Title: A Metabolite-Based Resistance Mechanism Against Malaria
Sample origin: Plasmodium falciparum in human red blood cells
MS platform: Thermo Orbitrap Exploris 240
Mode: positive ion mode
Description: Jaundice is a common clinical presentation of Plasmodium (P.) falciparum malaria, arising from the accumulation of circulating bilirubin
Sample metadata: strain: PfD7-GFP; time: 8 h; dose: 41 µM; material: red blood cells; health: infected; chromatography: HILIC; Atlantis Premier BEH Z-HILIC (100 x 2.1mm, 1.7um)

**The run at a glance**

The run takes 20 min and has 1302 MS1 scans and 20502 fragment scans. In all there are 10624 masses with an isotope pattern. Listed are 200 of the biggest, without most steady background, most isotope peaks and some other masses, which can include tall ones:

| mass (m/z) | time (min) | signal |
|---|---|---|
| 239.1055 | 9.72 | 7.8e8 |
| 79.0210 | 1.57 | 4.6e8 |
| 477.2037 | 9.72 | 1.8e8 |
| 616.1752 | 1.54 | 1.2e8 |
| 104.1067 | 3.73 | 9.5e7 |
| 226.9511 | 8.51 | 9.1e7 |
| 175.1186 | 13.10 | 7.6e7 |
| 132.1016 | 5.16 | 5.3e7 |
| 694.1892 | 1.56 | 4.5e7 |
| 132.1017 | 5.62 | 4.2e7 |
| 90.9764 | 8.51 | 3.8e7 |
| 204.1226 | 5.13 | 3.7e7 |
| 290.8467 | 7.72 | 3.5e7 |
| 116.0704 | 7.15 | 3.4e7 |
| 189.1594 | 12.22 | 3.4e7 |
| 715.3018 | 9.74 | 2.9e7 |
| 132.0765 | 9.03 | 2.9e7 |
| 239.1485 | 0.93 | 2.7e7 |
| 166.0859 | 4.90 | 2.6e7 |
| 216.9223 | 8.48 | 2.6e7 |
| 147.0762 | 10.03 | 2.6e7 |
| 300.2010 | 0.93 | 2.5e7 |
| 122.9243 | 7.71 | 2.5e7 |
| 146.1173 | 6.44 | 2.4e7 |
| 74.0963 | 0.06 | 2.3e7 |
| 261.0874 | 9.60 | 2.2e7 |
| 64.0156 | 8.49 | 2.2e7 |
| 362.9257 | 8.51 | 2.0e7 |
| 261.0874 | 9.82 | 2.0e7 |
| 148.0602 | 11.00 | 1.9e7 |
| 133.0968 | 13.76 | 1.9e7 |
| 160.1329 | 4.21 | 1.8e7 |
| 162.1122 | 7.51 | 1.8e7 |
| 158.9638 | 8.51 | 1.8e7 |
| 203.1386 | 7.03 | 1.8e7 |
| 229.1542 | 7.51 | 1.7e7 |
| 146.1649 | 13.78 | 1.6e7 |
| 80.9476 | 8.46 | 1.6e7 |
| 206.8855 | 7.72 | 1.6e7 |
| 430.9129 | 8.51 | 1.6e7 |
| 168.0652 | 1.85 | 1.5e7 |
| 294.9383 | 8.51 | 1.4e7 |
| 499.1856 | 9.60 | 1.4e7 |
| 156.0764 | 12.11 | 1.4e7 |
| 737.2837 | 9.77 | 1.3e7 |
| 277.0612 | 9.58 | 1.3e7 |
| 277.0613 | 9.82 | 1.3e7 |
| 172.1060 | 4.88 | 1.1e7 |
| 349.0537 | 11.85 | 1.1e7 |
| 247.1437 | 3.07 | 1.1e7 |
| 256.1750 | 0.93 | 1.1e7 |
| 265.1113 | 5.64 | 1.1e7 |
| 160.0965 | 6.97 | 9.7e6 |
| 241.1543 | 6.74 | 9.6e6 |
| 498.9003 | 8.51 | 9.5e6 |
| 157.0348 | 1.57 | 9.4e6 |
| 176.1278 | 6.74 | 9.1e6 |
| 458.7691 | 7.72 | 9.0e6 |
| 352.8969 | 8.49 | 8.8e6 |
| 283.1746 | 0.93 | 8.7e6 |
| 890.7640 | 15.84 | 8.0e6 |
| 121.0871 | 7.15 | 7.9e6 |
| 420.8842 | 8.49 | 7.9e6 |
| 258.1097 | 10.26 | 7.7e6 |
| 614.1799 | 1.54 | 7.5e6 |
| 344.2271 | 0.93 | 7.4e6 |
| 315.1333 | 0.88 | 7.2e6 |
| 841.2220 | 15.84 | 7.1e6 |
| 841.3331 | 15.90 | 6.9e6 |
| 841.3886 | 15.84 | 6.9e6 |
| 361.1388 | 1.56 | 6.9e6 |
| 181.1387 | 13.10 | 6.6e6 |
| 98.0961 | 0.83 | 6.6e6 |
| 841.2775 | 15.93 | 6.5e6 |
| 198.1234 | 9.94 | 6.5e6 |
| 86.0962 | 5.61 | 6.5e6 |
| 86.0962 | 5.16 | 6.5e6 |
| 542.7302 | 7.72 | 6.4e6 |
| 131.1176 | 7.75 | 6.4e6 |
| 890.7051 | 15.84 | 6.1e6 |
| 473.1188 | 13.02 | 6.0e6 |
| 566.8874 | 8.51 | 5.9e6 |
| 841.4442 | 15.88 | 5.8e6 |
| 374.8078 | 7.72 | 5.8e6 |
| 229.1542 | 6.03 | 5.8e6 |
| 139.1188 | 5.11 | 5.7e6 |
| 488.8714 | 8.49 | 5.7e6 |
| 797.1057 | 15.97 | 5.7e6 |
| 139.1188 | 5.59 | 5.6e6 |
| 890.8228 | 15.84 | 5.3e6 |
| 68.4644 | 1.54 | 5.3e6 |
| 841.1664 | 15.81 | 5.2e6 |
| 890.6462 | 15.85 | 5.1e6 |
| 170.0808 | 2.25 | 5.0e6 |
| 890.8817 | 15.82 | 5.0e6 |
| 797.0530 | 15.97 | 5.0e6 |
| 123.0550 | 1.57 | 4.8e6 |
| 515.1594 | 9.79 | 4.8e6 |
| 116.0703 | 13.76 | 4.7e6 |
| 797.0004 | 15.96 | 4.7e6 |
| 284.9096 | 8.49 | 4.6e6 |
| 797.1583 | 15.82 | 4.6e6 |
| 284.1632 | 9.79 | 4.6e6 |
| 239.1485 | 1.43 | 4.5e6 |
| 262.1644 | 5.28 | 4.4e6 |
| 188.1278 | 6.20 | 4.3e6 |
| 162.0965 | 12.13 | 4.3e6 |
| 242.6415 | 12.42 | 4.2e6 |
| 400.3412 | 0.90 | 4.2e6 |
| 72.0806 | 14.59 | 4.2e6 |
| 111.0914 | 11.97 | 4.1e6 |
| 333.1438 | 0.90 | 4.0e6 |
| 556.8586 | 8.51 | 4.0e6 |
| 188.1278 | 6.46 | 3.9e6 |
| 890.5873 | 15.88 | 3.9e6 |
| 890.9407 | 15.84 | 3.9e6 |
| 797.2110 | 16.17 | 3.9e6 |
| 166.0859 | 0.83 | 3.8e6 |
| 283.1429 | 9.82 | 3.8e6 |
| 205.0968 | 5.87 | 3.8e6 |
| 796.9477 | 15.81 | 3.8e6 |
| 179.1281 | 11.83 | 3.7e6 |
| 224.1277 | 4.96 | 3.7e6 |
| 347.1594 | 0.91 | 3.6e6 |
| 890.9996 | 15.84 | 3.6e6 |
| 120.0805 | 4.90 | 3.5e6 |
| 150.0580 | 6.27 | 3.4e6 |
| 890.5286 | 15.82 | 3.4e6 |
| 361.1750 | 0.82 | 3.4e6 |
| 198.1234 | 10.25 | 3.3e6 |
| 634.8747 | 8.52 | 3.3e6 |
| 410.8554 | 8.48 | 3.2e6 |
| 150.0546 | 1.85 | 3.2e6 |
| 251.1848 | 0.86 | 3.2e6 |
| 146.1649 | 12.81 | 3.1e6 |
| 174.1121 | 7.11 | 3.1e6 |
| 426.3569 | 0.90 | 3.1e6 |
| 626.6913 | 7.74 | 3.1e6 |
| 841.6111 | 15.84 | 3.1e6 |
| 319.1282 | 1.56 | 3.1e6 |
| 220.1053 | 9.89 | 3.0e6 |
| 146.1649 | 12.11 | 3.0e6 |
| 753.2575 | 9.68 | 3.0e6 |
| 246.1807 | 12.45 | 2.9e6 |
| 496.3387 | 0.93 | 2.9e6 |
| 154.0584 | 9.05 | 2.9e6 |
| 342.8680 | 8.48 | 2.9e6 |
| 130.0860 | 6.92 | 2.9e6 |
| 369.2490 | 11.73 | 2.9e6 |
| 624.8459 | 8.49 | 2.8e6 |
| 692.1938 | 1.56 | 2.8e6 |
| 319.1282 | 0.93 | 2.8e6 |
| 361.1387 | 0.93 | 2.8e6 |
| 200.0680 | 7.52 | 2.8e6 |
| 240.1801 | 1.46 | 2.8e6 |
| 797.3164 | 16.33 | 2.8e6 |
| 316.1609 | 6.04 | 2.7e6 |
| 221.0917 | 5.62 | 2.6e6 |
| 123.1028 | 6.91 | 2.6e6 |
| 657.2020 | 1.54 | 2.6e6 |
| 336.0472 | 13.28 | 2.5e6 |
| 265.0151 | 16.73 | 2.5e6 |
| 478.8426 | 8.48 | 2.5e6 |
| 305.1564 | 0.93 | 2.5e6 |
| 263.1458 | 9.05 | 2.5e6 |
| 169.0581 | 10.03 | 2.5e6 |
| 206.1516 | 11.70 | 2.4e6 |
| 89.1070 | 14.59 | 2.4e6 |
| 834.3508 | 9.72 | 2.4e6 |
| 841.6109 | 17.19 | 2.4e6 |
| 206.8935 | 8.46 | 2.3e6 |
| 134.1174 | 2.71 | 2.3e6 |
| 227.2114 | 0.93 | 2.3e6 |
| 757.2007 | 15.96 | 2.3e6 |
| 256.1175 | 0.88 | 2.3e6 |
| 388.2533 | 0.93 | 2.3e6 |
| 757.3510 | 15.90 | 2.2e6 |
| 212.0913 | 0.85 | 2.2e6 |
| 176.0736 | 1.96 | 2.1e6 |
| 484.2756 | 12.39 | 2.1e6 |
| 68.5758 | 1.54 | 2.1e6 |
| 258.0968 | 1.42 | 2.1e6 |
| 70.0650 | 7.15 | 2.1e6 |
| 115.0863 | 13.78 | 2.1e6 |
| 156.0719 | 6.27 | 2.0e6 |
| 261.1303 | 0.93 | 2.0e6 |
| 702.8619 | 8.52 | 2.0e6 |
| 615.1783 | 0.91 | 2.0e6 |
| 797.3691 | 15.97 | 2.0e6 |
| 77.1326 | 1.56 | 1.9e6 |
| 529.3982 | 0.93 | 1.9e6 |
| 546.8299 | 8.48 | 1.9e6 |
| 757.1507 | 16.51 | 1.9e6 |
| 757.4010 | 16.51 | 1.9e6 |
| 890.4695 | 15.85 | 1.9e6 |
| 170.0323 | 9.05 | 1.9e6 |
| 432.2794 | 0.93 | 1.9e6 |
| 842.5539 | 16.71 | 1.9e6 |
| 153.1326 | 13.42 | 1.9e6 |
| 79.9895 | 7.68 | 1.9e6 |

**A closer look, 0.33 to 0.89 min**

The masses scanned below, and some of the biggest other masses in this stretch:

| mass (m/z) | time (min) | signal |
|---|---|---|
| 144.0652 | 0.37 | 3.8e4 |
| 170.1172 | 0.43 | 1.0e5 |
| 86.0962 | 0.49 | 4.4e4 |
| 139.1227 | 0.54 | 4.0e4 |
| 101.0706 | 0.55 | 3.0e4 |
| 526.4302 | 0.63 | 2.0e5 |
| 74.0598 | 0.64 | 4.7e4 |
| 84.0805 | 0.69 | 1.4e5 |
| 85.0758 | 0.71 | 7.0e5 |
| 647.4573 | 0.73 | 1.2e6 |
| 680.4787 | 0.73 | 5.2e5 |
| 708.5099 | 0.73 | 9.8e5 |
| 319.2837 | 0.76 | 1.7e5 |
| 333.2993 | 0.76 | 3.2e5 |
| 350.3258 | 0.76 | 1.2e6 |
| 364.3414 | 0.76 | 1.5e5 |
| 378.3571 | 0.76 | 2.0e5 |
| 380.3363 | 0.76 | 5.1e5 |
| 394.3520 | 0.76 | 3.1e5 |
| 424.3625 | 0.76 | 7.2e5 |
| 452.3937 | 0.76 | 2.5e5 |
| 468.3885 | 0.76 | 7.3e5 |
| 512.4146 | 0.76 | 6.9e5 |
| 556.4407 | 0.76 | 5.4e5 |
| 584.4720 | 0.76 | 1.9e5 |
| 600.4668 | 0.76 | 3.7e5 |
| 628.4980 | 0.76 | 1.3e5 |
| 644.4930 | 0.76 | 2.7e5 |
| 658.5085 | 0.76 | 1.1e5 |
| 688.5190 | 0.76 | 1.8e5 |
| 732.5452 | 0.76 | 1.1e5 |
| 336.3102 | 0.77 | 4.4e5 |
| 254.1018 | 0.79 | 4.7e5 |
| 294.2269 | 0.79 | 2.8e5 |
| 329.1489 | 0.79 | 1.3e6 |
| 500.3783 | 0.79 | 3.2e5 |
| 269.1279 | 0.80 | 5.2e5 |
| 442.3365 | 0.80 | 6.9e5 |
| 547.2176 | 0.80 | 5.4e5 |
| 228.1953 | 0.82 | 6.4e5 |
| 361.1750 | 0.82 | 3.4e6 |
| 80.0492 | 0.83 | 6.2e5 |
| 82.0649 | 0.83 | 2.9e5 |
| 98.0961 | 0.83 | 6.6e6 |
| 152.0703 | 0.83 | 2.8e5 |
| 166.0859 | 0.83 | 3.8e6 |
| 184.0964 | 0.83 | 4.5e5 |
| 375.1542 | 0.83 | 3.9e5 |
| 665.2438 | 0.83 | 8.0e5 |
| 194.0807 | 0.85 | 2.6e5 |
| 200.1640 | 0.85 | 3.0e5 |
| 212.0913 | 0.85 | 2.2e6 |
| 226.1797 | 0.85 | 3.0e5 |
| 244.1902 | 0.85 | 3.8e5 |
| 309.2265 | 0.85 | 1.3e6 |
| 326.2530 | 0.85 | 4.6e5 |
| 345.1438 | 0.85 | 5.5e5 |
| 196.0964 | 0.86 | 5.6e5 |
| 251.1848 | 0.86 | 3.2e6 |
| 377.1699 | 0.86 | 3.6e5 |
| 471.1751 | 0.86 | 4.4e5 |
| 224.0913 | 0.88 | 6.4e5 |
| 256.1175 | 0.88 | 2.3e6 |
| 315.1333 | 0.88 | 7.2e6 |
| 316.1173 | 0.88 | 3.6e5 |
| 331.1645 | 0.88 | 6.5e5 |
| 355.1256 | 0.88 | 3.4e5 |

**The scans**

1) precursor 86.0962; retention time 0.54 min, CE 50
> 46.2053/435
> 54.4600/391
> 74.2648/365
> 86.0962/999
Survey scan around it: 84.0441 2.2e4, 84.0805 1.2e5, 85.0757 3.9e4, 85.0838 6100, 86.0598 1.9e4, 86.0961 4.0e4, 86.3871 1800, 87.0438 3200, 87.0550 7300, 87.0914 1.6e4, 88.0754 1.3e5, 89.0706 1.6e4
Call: The ion is C5H12N+. A better scan would help confirm this. Some main peaks are unassigned, so the spectrum may be mixed.

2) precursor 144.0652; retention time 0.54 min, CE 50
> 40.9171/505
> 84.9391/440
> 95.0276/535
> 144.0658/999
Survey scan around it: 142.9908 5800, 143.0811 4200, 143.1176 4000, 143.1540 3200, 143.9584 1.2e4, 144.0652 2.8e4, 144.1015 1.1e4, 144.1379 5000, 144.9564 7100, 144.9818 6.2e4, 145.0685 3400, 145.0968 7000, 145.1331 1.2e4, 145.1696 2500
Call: Best ion formula, uncertain: C6H10NO3+. The spectrum may be mixed.

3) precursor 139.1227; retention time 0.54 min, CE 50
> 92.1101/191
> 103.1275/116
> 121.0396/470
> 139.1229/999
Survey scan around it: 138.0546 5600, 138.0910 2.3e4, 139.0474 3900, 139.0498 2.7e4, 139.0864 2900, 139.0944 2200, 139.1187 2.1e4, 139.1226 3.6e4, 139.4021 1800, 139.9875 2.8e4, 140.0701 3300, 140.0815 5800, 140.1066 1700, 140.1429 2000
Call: Best ion formula, uncertain: C8H15N2+. The spectrum may be mixed.

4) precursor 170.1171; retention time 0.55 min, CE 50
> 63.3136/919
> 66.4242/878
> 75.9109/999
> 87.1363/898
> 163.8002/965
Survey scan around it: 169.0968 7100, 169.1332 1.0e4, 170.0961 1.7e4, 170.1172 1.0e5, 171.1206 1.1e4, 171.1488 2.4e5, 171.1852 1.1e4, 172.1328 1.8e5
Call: Best ion formula, uncertain: C9H16NO2+. A better scan would help confirm this. Some main peaks are unassigned, so the spectrum may be mixed.

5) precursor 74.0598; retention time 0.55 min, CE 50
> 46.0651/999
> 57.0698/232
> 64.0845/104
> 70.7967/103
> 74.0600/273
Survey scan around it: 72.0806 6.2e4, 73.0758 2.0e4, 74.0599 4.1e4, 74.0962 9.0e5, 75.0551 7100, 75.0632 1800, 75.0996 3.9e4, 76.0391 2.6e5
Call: C3H8NO+; most likely C3H7NO as [M+H]+. No structure assigned. The spectrum may be mixed.
Possible structures for C3H7NO [M+H]+ (probability): 38% Dimethylformamide, CN(C)C=O; 10% N-Methylacetamide, CNC(C)=O; 7% 2-methyloxiran-2-amine, CC1(N)CO1; 45% not listed
Annotated peaks: 46.0651 = C2H8N+; 74.0600 = precursor

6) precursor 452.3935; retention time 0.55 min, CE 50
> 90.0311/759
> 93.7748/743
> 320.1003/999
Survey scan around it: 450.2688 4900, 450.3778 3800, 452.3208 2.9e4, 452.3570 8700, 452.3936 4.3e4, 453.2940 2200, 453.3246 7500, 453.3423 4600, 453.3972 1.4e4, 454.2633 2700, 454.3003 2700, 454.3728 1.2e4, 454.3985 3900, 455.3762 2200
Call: Best ion formula, uncertain: C24H54NO6+. A better scan would help confirm this. Some main peaks are unassigned, so the spectrum may be mixed.

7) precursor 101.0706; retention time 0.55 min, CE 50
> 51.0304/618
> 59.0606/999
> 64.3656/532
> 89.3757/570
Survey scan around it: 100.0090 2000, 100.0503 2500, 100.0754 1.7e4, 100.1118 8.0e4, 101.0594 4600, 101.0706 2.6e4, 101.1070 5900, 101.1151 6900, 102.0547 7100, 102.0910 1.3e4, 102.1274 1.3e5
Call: Best ion formula, uncertain: C4H9N2O+. Some main peaks are unassigned, so the spectrum may be mixed.

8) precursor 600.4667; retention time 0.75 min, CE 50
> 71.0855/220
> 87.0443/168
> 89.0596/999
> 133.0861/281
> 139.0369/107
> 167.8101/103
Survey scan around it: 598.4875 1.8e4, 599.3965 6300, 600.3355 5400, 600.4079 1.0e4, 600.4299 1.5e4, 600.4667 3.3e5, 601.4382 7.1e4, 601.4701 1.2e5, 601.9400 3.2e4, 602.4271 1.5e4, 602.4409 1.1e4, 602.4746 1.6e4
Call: Likely Polidocanol, CCCCCCCCCCCCOCCOCCOCCOCCOCCOCCOCCOCCOCCO or a close isomer (C30H62O10, [M+NH4]+). Likely class: Organooxygen compounds.
Annotated peaks: 71.0855 = C5H11+; 87.0443 = C4H7O2+; 89.0596 = C4H9O2+; 133.0861 = C6H13O3+

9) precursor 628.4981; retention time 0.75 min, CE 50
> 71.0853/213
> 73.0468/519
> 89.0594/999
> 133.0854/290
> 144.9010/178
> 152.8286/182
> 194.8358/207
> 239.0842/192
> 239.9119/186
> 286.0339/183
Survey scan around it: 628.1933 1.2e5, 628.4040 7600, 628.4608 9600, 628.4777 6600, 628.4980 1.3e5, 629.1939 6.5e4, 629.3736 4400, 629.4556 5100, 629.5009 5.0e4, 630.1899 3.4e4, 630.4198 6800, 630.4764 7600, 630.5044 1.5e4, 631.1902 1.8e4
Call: C32H70NO10+; most likely C32H66O10 as [M+NH4]+. No structure assigned. The spectrum may be mixed.

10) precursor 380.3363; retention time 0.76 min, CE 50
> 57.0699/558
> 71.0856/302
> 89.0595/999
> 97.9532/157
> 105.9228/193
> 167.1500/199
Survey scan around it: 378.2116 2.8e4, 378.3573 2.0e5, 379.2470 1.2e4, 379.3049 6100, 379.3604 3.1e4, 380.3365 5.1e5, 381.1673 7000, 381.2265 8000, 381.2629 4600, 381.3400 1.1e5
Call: [M+NH4]+ of C20H42O5; a weak lead is 3,6,9,12-Tetraoxatetracosan-1-ol, CCCCCCCCCCCCOCCOCCOCCOCCO or something close to it. Likely class: Organooxygen compounds.
Annotated peaks: 57.0699 = C4H9+; 71.0856 = C5H11+

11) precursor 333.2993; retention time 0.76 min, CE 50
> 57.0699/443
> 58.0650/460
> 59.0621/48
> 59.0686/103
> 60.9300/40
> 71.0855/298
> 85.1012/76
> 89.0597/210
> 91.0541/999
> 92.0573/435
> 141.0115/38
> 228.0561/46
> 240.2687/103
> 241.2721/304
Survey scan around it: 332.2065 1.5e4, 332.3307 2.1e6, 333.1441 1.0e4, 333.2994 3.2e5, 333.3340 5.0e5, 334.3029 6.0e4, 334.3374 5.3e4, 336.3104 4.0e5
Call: [M+H]+ of C19H40O4; a weak lead is 2-[2-(2-tridecoxyethoxy)ethoxy]ethanol, CCCCCCCCCCCCCOCCOCCOCCO or something close to it. The spectrum may be mixed.
Annotated peaks: 57.0699 = C4H9+; 71.0855 = C5H11+; 85.1012 = C6H13+; 91.0541 = C7H7+

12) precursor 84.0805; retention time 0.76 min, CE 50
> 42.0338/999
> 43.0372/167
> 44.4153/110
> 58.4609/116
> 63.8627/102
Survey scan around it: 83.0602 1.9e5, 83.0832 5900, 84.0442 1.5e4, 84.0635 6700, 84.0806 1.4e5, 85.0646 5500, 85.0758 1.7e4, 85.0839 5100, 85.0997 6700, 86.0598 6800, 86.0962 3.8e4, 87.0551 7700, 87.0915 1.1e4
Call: The ion is C5H10N+. Possibly formed in the source.
Annotated peaks: 42.0338 = C2H4N+

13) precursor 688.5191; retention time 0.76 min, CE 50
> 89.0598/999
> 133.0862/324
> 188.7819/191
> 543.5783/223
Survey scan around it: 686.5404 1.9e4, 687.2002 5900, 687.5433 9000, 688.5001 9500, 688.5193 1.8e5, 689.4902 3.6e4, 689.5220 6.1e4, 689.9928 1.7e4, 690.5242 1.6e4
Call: [M+NH4]+ of C34H70O12; a weak lead is CCCCCCCCCCCCOCCOCCOCCOCCOCCOCCOCCOCCOCCOCCOCCO or something close to it.
Possible structures for C34H70O12 [M+NH4]+ (probability): 28% CCCCCCCCCCCCOCCOCCOCCOCCOCCOCCOCCOCCOCCOCCOCCO; 3% CCCCCCCOCCOCCOCCOCCOCCOCCOCCOCCOCCOCCOCCOCCCCC; 3% CCCCCCOCCOCCOCCOCCOCCOCCOCCOCCOCCOCCOCCOCCCCCC; 66% not listed
Annotated peaks: 89.0598 = C4H9O2+; 133.0862 = C6H13O3+

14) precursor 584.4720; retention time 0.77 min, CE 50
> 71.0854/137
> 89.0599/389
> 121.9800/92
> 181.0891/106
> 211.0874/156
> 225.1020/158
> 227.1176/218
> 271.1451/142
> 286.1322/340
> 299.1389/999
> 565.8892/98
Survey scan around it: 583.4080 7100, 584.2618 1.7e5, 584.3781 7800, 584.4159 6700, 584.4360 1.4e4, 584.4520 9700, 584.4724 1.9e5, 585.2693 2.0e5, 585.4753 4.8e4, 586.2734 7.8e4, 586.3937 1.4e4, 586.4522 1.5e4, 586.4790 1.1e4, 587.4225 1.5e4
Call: The ion is C30H66NO9+. A better scan would help confirm this. The spectrum may be mixed.

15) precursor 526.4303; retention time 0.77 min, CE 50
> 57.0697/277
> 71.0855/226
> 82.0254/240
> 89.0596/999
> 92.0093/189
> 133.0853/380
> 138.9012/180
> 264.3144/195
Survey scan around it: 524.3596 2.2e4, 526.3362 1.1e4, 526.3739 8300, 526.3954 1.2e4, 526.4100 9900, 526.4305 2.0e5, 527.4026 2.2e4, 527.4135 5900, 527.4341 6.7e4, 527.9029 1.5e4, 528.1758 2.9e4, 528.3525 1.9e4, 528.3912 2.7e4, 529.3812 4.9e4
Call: [M+NH4]+ of C27H56O8; a weak lead is CCCCCCCCCCCCCOCCOCCOCCOCCOCCOCCOCCO or something close to it. Likely class: Organooxygen compounds.
Annotated peaks: 57.0697 = C4H9+; 71.0855 = C5H11+

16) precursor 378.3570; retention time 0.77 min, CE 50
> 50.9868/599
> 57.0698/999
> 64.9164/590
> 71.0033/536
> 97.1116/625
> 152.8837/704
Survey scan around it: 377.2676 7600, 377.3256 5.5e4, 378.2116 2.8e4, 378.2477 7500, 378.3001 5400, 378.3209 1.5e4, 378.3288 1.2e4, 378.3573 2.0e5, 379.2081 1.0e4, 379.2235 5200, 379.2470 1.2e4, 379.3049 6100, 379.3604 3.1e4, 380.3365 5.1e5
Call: The ion is C21H48NO4+. A better scan would help confirm this. Some main peaks are unassigned, so the spectrum may be mixed.

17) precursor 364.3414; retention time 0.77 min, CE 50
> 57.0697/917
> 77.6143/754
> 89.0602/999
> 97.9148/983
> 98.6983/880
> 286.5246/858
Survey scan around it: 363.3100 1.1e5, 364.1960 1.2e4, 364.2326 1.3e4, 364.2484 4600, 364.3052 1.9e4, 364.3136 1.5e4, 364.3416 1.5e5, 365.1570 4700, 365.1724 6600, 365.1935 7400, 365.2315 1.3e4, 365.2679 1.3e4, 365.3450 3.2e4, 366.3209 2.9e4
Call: The ion is C20H46NO4+. A better scan would help confirm this. Some main peaks are unassigned, so the spectrum may be mixed.

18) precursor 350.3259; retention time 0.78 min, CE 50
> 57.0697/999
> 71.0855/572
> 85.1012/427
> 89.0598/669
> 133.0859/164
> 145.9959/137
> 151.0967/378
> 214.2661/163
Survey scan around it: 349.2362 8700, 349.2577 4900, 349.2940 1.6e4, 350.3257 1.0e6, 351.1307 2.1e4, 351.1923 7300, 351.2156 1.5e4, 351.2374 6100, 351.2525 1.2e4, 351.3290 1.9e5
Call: [M+NH4]+ of C19H40O4; a weak lead is 2-[2-(2-tridecoxyethoxy)ethoxy]ethanol, CCCCCCCCCCCCCOCCOCCOCCO or something close to it. Likely class: Organooxygen compounds.
Annotated peaks: 57.0697 = C4H9+; 71.0855 = C5H11+; 85.1012 = C6H13+; 151.0967 = C6H15O4+

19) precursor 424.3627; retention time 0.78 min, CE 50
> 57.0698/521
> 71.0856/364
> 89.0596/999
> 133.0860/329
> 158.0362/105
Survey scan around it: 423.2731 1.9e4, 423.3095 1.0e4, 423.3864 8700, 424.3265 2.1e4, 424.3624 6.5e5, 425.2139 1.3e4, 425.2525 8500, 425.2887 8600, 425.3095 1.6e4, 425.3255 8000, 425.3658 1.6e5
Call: [M+NH4]+ of C22H46O6; a weak lead is Laureth-5, CCCCCCCCCCCCOCCOCCOCCOCCOCCO or something close to it. Likely class: Organooxygen compounds.
Annotated peaks: 57.0698 = C4H9+; 71.0856 = C5H11+

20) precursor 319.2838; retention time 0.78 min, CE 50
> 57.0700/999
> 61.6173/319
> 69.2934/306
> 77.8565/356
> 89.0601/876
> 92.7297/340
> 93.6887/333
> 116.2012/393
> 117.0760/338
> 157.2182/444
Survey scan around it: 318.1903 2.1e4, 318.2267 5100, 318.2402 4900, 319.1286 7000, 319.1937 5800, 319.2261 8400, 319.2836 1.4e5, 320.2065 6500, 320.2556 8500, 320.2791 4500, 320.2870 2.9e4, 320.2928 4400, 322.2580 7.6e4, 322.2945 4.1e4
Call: The ion is C18H39O4+. Some main peaks are unassigned, so the spectrum may be mixed.

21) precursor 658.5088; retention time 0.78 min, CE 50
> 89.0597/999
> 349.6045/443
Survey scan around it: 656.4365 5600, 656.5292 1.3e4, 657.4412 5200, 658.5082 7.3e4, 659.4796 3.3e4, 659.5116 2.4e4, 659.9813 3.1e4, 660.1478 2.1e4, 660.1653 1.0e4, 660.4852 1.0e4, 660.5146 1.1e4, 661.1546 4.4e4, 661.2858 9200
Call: C33H72NO11+; most likely C33H68O11 as [M+NH4]+. No structure assigned. Likely class: Organooxygen compounds. A better scan would help confirm this.
Possible structures for C33H68O11 [M+NH4]+ (probability): 47% C13-Alcohol-10-ethoxylate, CCCCCCCCCCCCCOCCOCCOCCOCCOCCOCCOCCOCCOCCOCCO; 5% CC(C)CCCCCCCCCCOCCOCCOCCOCCOCCOCCOCCOCCOCCOCCO; 48% not listed
Annotated peaks: 89.0597 = C4H9O2+

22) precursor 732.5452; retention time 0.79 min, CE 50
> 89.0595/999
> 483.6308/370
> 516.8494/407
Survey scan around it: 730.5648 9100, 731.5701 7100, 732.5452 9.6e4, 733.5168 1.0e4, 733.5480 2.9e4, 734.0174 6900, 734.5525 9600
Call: [M+NH4]+ of C36H74O13; a weak lead is CCCCCCCCCCCCOCCOCCOCCOCCOCCOCCOCCOCCOCCOCCOCCOCCO or something close to it. Likely class: Organooxygen compounds. A better scan would help confirm this.
Annotated peaks: 89.0595 = C4H9O2+

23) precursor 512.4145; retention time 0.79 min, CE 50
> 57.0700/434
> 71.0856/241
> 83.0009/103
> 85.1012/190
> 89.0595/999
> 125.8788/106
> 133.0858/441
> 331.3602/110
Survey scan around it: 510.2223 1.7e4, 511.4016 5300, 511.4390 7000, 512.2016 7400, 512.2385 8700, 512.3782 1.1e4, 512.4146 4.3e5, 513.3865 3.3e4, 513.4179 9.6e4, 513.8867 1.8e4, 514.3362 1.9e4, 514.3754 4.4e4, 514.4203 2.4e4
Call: [M+NH4]+ of C26H54O8; a weak lead is Dodecylheptaglycol, CCCCCCCCCCCCOCCOCCOCCOCCOCCOCCOCCO or something close to it. Likely class: Organooxygen compounds.
Annotated peaks: 57.0700 = C4H9+; 71.0856 = C5H11+; 85.1012 = C6H13+; 89.0595 = C4H9O2+; 133.0858 = C6H13O3+

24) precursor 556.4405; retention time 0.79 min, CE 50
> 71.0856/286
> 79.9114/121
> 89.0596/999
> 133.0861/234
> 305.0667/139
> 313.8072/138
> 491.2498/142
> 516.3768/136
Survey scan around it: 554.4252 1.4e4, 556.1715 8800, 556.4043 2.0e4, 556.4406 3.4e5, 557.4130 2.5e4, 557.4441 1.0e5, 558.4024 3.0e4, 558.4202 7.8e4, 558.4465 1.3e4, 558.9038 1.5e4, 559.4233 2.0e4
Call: [M+NH4]+ of C28H58O9; a weak lead is Octaethylene glycol monododecyl ether, CCCCCCCCCCCCOCCOCCOCCOCCOCCOCCOCCOCCO or something close to it. Likely class: Organooxygen compounds.
Annotated peaks: 71.0856 = C5H11+; 89.0596 = C4H9O2+; 133.0861 = C6H13O3+

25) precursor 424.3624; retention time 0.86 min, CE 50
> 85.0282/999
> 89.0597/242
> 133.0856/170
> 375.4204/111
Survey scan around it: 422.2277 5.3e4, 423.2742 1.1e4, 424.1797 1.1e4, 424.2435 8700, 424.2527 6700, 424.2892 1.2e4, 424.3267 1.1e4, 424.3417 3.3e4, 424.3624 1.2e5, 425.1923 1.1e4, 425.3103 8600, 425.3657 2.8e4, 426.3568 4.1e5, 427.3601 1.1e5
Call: [M+NH4]+ of C22H46O6; a weak lead is Laureth-5, CCCCCCCCCCCCOCCOCCOCCOCCOCCO or something close to it. A better scan would help confirm this.
Annotated peaks: 85.0282 = C4H5O2+

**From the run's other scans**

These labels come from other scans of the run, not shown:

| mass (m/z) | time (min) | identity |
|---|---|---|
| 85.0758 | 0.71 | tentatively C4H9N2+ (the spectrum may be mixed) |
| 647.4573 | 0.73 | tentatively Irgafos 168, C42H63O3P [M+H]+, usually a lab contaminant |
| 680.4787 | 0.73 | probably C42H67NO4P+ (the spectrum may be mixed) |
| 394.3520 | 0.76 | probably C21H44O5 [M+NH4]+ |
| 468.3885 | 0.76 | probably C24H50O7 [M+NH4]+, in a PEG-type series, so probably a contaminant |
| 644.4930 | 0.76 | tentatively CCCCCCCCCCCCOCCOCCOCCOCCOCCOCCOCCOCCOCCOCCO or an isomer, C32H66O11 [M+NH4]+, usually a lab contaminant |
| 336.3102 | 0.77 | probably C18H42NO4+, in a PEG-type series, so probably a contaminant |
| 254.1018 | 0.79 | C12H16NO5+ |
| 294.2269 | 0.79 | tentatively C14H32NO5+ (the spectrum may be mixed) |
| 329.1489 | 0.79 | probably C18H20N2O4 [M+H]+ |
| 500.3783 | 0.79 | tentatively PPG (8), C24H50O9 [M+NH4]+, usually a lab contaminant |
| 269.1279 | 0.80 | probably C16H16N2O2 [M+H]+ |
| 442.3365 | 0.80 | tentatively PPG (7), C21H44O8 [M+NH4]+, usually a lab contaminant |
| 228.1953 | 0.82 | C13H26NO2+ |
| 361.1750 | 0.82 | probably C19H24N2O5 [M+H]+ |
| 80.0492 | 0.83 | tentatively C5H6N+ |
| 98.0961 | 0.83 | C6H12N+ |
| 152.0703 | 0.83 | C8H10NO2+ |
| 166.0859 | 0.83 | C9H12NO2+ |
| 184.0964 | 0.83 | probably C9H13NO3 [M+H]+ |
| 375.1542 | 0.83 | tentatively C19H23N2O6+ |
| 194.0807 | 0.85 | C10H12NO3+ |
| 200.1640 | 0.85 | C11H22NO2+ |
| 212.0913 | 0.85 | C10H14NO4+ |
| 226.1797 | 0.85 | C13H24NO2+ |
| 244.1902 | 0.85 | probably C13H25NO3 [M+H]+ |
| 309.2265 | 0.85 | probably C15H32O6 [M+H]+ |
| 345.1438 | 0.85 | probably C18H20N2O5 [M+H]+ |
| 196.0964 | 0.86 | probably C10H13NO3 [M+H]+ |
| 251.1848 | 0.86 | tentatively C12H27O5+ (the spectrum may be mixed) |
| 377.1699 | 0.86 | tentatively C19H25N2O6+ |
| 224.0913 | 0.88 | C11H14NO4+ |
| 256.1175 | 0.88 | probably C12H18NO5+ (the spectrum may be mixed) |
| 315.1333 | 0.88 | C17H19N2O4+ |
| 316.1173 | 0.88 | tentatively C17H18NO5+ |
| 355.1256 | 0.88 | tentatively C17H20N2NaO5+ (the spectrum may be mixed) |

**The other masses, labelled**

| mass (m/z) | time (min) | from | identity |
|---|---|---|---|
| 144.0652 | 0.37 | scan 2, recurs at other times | tentatively C6H10NO3+ (the spectrum may be mixed) (perhaps background, or a peak's tail) |
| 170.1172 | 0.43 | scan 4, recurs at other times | tentatively C9H16NO2+ (the spectrum may be mixed) (perhaps background, or a peak's tail) |
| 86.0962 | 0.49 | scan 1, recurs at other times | probably C5H12N+ (the spectrum may be mixed) (perhaps background, or a peak's tail) |
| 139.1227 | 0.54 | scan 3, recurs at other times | tentatively C8H15N2+ (the spectrum may be mixed) (perhaps background, or a peak's tail) |
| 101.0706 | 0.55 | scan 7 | tentatively C4H9N2O+ (the spectrum may be mixed) |
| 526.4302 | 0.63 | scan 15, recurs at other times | tentatively CCCCCCCCCCCCCOCCOCCOCCOCCOCCOCCOCCO or an isomer, C27H56O8 [M+NH4]+, usually a lab contaminant (perhaps background, or a peak's tail) |
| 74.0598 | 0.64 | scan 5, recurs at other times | probably C3H7NO [M+H]+ (the spectrum may be mixed) (perhaps background, or a peak's tail) |
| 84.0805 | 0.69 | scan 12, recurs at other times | C5H10N+ (perhaps background, or a peak's tail) |
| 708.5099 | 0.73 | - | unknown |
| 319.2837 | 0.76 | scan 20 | probably C18H39O4+ (the spectrum may be mixed) |
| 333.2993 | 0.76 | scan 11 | tentatively 2-[2-(2-tridecoxyethoxy)ethoxy]ethanol or an isomer, C19H40O4 [M+H]+ (the spectrum may be mixed), usually a lab contaminant |
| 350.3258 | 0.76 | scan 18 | tentatively 2-[2-(2-tridecoxyethoxy)ethoxy]ethanol or an isomer, C19H40O4 [M+NH4]+, usually a lab contaminant |
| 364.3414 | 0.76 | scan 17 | probably C20H46NO4+ (the spectrum may be mixed) |
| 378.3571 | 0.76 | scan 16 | probably C21H48NO4+ (the spectrum may be mixed) |
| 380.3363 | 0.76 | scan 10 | tentatively 3,6,9,12-Tetraoxatetracosan-1-ol or an isomer, C20H42O5 [M+NH4]+, usually a lab contaminant |
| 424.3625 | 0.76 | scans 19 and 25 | tentatively Laureth-5 or an isomer, C22H46O6 [M+NH4]+, usually a lab contaminant |
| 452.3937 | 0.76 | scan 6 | tentatively C24H54NO6+ (the spectrum may be mixed), in a PEG-type series, so probably a contaminant |
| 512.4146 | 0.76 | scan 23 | tentatively Dodecylheptaglycol or an isomer, C26H54O8 [M+NH4]+, usually a lab contaminant |
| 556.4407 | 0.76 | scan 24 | tentatively Octaethylene glycol monododecyl ether or an isomer, C28H58O9 [M+NH4]+, usually a lab contaminant |
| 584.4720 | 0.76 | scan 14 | probably C30H66NO9+ (the spectrum may be mixed), in a PEG-type series, so probably a contaminant |
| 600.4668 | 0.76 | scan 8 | likely Polidocanol or an isomer, C30H62O10 [M+NH4]+, usually a lab contaminant |
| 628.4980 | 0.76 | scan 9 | probably C32H66O10 [M+NH4]+ (the spectrum may be mixed) |
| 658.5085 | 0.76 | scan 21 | probably C33H68O11 [M+NH4]+ |
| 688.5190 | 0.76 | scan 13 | tentatively CCCCCCCCCCCCOCCOCCOCCOCCOCCOCCOCCOCCOCCOCCOCCO or an isomer, C34H70O12 [M+NH4]+, usually a lab contaminant |
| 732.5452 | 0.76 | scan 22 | tentatively CCCCCCCCCCCCOCCOCCOCCOCCOCCOCCOCCOCCOCCOCCOCCOCCO or an isomer, C36H74O13 [M+NH4]+, usually a lab contaminant |
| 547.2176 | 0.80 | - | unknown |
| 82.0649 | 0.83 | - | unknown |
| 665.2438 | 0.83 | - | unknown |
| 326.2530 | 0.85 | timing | probably [M+NH4]+ of the molecule that gives 309.2265 (C15H32O6) |
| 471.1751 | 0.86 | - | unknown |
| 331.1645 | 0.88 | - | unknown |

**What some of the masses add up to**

- At 0.85 min, 2 masses probably come from one molecule, C15H32O6: 309.2265 [M+H]+ and 326.2530 [M+NH4]+.